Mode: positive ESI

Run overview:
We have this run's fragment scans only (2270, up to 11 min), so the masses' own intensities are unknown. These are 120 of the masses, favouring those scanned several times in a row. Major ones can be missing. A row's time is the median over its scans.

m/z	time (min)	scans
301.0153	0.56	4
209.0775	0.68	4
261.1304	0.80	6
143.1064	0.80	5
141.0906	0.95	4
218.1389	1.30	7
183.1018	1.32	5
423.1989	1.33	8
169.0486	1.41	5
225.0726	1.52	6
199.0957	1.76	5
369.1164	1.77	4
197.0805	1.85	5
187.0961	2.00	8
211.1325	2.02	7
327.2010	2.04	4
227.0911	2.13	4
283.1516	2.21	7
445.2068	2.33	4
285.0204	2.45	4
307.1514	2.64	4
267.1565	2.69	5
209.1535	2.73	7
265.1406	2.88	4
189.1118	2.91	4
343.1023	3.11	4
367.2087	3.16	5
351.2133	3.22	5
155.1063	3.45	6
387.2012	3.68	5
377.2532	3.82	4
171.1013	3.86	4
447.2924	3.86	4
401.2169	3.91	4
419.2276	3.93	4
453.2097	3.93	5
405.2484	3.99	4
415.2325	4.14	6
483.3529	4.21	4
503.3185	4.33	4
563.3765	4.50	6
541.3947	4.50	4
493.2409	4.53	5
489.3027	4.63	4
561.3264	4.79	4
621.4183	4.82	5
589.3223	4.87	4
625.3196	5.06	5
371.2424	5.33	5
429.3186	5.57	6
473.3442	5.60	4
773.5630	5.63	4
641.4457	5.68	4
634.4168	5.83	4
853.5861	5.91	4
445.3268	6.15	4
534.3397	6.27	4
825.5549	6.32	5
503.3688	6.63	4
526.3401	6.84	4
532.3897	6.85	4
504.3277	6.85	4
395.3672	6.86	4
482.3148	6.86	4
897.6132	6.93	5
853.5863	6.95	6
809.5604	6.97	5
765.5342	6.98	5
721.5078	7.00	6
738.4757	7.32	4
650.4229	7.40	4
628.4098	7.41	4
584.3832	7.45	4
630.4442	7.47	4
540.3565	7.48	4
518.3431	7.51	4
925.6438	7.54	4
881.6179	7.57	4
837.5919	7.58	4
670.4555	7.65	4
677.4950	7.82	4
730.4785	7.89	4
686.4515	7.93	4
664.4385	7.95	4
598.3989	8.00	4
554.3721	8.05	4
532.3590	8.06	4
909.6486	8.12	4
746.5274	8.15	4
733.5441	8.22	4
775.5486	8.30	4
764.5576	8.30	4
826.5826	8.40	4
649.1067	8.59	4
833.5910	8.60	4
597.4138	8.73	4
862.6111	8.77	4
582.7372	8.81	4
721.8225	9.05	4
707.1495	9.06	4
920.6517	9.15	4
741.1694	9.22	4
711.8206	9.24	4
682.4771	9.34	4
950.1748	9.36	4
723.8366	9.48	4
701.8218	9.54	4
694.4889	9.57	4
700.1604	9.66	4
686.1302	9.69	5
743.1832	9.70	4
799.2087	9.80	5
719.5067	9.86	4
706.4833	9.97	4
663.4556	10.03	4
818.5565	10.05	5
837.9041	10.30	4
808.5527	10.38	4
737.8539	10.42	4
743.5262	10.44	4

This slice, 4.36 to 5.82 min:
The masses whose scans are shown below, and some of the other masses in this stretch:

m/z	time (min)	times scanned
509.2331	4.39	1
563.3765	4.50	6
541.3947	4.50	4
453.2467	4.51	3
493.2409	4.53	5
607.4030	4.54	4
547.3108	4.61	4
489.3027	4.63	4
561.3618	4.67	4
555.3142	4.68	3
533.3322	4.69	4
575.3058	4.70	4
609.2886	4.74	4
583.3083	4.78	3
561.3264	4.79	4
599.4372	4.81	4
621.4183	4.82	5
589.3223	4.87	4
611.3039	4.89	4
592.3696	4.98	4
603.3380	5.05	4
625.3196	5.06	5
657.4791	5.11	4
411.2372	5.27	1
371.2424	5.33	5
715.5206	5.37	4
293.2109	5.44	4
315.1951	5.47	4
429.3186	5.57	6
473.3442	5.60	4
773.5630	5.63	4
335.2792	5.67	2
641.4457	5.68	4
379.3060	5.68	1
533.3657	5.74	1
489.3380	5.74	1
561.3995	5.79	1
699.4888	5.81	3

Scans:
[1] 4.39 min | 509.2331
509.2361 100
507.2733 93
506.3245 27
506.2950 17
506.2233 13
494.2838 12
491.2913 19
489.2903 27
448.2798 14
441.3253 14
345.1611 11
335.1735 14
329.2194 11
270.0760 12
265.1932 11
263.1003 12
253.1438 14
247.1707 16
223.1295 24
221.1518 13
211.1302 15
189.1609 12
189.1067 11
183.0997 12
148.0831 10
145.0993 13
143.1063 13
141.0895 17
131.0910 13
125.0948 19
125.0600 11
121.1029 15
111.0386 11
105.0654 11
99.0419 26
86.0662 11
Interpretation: Fragments with one fitting formula: 143.1063 C8H15O2+, 125.0600 C7H9O2+, 105.0654 C3H9N2O2+. Formula: undetermined. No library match.

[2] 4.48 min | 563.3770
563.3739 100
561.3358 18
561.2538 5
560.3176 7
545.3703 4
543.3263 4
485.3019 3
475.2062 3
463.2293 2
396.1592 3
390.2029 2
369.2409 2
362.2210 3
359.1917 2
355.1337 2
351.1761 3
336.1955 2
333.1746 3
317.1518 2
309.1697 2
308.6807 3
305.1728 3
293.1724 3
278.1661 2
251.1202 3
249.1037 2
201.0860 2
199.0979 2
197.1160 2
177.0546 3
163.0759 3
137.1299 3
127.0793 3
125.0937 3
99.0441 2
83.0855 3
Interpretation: Tentative composition C27H56NaO10+. This ion alone may not settle the call.

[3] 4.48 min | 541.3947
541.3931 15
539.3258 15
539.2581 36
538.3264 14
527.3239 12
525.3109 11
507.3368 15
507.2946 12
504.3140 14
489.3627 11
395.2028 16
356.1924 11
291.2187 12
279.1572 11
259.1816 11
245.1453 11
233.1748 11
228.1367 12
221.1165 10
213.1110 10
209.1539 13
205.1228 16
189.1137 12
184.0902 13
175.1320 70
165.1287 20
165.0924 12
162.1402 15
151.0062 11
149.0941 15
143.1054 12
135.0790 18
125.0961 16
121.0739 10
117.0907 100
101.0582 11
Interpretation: Tentative composition C27H57O10+.

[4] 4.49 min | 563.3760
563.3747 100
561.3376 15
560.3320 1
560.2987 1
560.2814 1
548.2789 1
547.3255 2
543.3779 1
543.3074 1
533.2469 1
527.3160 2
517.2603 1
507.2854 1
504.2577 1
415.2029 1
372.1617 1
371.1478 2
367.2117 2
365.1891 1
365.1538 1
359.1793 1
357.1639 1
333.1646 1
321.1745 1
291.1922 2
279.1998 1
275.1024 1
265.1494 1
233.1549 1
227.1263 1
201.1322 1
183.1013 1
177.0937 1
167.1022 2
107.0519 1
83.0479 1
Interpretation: Composition C27H56NaO10+; not identified further. This ion alone may not settle the call.

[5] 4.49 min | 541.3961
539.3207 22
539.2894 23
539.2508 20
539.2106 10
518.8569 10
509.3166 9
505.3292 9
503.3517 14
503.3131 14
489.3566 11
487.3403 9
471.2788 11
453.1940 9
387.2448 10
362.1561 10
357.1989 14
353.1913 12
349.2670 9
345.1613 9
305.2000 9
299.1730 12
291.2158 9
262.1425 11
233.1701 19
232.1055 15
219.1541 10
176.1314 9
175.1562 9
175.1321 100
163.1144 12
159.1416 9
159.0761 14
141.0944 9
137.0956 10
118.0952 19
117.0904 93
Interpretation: [M+H]+ of C27H56O10, probably PPG (9), CC(O)COC(C)COC(C)COC(C)COC(C)COC(C)COC(C)COC(C)COC(C)CO.

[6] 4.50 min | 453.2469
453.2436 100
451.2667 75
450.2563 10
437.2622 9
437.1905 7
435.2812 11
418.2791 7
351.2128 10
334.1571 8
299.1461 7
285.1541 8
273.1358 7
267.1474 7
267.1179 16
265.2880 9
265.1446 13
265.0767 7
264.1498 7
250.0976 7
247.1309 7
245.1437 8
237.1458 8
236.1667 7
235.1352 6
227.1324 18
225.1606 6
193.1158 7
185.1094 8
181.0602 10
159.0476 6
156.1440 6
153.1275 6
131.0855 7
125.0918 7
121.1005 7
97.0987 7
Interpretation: Fragments with one fitting formula: 153.1275 C10H17O+, 131.0855 C10H11+, 121.1005 C9H13+. Formula: undetermined. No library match.

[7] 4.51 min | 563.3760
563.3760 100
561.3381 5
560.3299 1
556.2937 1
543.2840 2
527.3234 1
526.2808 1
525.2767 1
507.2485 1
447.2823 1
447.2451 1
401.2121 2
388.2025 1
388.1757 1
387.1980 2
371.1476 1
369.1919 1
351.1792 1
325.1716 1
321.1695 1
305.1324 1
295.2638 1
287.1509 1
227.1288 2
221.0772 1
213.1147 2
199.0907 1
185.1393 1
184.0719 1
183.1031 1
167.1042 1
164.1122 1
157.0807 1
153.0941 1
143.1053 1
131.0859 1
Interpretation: Comes out with scan 5, and together they fit one molecule, C27H56O10, as [M+H]+ there and [M+Na]+ here. The ion is then C27H56NaO10+.

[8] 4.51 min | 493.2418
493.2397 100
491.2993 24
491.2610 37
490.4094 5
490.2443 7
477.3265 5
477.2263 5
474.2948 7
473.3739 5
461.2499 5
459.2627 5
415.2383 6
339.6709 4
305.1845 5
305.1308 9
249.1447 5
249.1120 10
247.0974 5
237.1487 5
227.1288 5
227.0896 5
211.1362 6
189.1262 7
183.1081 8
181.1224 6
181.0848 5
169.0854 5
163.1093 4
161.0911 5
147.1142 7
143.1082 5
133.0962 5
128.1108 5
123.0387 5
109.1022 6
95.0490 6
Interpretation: Tentative composition C24H38NaO9+. This ion alone may not settle the call.

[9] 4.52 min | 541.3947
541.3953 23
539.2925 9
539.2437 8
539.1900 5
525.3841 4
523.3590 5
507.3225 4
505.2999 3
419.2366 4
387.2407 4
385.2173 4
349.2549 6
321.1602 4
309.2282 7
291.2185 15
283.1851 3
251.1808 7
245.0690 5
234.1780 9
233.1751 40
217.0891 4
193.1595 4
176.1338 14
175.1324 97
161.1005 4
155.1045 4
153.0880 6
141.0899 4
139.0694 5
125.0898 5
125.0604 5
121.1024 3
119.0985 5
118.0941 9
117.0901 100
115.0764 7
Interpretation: [M+H]+ of C27H56O10, probably PPG (9), CC(O)COC(C)COC(C)COC(C)COC(C)COC(C)COC(C)COC(C)COC(C)CO. A better scan would help confirm this. Confidence 0.78.
Structure candidates for C27H56O10 [M+H]+, most likely first:
  PPG (9), CC(O)COC(C)COC(C)COC(C)COC(C)COC(C)COC(C)COC(C)COC(C)CO (78%)
  other (22%)
Annotated peaks:
  541.3953 = C27H57O10+ precursor
  233.1751 = C12H25O4+
  175.1324 = C9H19O3+
  141.0899 = C8H13O2+
  125.0604 = C7H9O2+
  117.0901 = C6H13O2+

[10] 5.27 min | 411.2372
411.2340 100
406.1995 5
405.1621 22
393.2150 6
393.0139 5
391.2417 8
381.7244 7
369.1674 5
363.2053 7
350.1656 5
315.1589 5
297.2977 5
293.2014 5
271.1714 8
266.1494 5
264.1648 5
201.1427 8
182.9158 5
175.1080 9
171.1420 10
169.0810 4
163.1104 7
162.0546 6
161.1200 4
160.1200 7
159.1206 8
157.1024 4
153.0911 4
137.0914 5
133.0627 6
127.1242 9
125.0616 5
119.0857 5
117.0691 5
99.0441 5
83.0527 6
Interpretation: Fragments with one fitting formula: 153.0911 C9H13O2+, 119.0857 C9H11+, 117.0691 C9H9+, 99.0441 C5H7O2+. Formula: undetermined. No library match.

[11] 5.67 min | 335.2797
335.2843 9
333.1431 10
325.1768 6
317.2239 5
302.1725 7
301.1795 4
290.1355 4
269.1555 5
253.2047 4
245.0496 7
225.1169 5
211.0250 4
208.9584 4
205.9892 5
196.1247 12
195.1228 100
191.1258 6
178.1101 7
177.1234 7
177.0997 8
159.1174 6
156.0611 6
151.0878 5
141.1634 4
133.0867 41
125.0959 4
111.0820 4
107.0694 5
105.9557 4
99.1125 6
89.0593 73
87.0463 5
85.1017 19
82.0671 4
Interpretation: Likely formula C18H38O5 ([M+H]+, ion C18H39O5+). A better scan would help confirm this. Confidence 0.77.
Structure candidates for C18H38O5 [M+H]+, most likely first:
  2-[2-[2-(2-decoxyethoxy)ethoxy]ethoxy]ethanol, CCCCCCCCCCOCCOCCOCCOCCO (28%)
  other (72%)
Annotated peaks:
  195.1228 = C8H19O5+
  159.1174 = C12H15+
  141.1634 = C10H21+
  125.0959 = C8H13O+
  107.0694 = C4H11O3+
  85.1017 = C6H13+

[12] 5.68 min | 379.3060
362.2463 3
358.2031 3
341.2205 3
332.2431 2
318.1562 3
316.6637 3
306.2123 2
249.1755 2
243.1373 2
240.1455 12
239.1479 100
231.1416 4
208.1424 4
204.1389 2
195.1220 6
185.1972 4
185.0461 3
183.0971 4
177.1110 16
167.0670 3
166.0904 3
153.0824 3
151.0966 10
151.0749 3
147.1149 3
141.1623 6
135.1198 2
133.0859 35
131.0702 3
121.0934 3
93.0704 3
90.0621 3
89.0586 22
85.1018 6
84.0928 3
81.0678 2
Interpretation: Likely formula C20H42O6 ([M+H]+, ion C20H43O6+). Confidence 0.92.
Annotated peaks:
  239.1479 = C10H23O6+
  195.1220 = C8H19O5+
  177.1110 = C8H17O4+
  151.0966 = C6H15O4+
  133.0859 = C6H13O3+
  89.0586 = C4H9O2+
  85.1018 = C6H13+

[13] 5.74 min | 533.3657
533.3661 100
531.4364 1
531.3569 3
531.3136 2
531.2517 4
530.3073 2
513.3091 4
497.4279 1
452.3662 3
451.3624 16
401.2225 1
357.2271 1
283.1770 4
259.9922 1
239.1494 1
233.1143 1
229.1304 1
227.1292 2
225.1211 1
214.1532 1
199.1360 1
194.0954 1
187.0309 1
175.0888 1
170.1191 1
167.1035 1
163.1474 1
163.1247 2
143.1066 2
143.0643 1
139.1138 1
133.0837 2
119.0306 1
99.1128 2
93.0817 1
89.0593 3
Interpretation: Tentative composition C26H54NaO9+. This ion alone may not settle the call.

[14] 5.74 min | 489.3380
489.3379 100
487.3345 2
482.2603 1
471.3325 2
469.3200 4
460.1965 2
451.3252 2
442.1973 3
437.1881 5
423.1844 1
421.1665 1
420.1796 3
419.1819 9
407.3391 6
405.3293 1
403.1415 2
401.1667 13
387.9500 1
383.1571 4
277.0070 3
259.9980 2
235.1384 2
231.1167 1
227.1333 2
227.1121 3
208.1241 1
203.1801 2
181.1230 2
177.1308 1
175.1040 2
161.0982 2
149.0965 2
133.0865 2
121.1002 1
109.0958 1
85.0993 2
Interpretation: Tentative composition C24H50NaO8+. This ion alone may not settle the call.

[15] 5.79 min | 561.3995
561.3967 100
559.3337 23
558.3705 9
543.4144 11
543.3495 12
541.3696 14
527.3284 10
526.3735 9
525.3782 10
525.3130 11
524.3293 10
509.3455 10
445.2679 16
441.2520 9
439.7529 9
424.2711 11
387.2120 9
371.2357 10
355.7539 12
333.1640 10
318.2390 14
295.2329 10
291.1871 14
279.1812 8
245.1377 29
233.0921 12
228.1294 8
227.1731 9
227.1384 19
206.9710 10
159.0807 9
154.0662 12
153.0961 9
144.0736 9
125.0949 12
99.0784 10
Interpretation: Tentative composition C28H58NaO9+. A better scan would help confirm this.

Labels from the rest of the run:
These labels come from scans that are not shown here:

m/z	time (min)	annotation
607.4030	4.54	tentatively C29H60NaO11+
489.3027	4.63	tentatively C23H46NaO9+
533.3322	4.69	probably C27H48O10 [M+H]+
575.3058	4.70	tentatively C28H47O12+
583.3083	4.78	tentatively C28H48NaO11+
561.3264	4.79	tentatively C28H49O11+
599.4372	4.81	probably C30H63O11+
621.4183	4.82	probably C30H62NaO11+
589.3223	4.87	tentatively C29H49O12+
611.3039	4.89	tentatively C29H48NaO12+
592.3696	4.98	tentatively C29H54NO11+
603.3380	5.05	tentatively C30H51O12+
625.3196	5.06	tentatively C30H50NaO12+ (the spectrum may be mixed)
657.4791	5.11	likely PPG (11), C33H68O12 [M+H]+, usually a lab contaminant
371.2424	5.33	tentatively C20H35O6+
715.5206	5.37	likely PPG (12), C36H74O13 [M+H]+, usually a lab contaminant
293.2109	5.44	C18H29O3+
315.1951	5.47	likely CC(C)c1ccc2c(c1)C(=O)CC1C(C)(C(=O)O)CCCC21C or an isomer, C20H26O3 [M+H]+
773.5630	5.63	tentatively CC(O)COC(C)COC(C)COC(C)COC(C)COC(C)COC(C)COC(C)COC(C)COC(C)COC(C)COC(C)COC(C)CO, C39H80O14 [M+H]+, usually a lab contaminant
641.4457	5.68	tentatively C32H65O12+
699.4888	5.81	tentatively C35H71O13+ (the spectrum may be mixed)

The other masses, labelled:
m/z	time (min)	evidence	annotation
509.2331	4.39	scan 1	not assigned
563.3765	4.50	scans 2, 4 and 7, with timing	probably [M+Na]+ of the molecule that gives 541.3947 (likely PPG (9)), usually a lab contaminant
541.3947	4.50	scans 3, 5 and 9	likely PPG (9), C27H56O10 [M+H]+, usually a lab contaminant
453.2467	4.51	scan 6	not assigned
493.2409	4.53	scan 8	tentatively C24H38NaO9+
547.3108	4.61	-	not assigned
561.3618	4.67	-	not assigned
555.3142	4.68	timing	probably [M+Na]+ of the molecule that gives 533.3322 (C27H48O10)
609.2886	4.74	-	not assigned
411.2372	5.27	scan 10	not assigned
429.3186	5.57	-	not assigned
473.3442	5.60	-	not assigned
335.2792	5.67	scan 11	probably C18H38O5 [M+H]+
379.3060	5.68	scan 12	probably C20H42O6 [M+H]+
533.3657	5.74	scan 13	tentatively C26H54NaO9+
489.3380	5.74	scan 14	tentatively C24H50NaO8+
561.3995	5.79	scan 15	tentatively C28H58NaO9+

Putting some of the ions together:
- At 4.50 min, 2 masses probably come from one molecule, likely PPG (9) (C27H56O10), usually a lab contaminant: 541.3947 [M+H]+ and 563.3765 [M+Na]+.
- At 4.69 min, 2 masses probably come from one molecule, C27H48O10: 533.3322 [M+H]+ and 555.3142 [M+Na]+.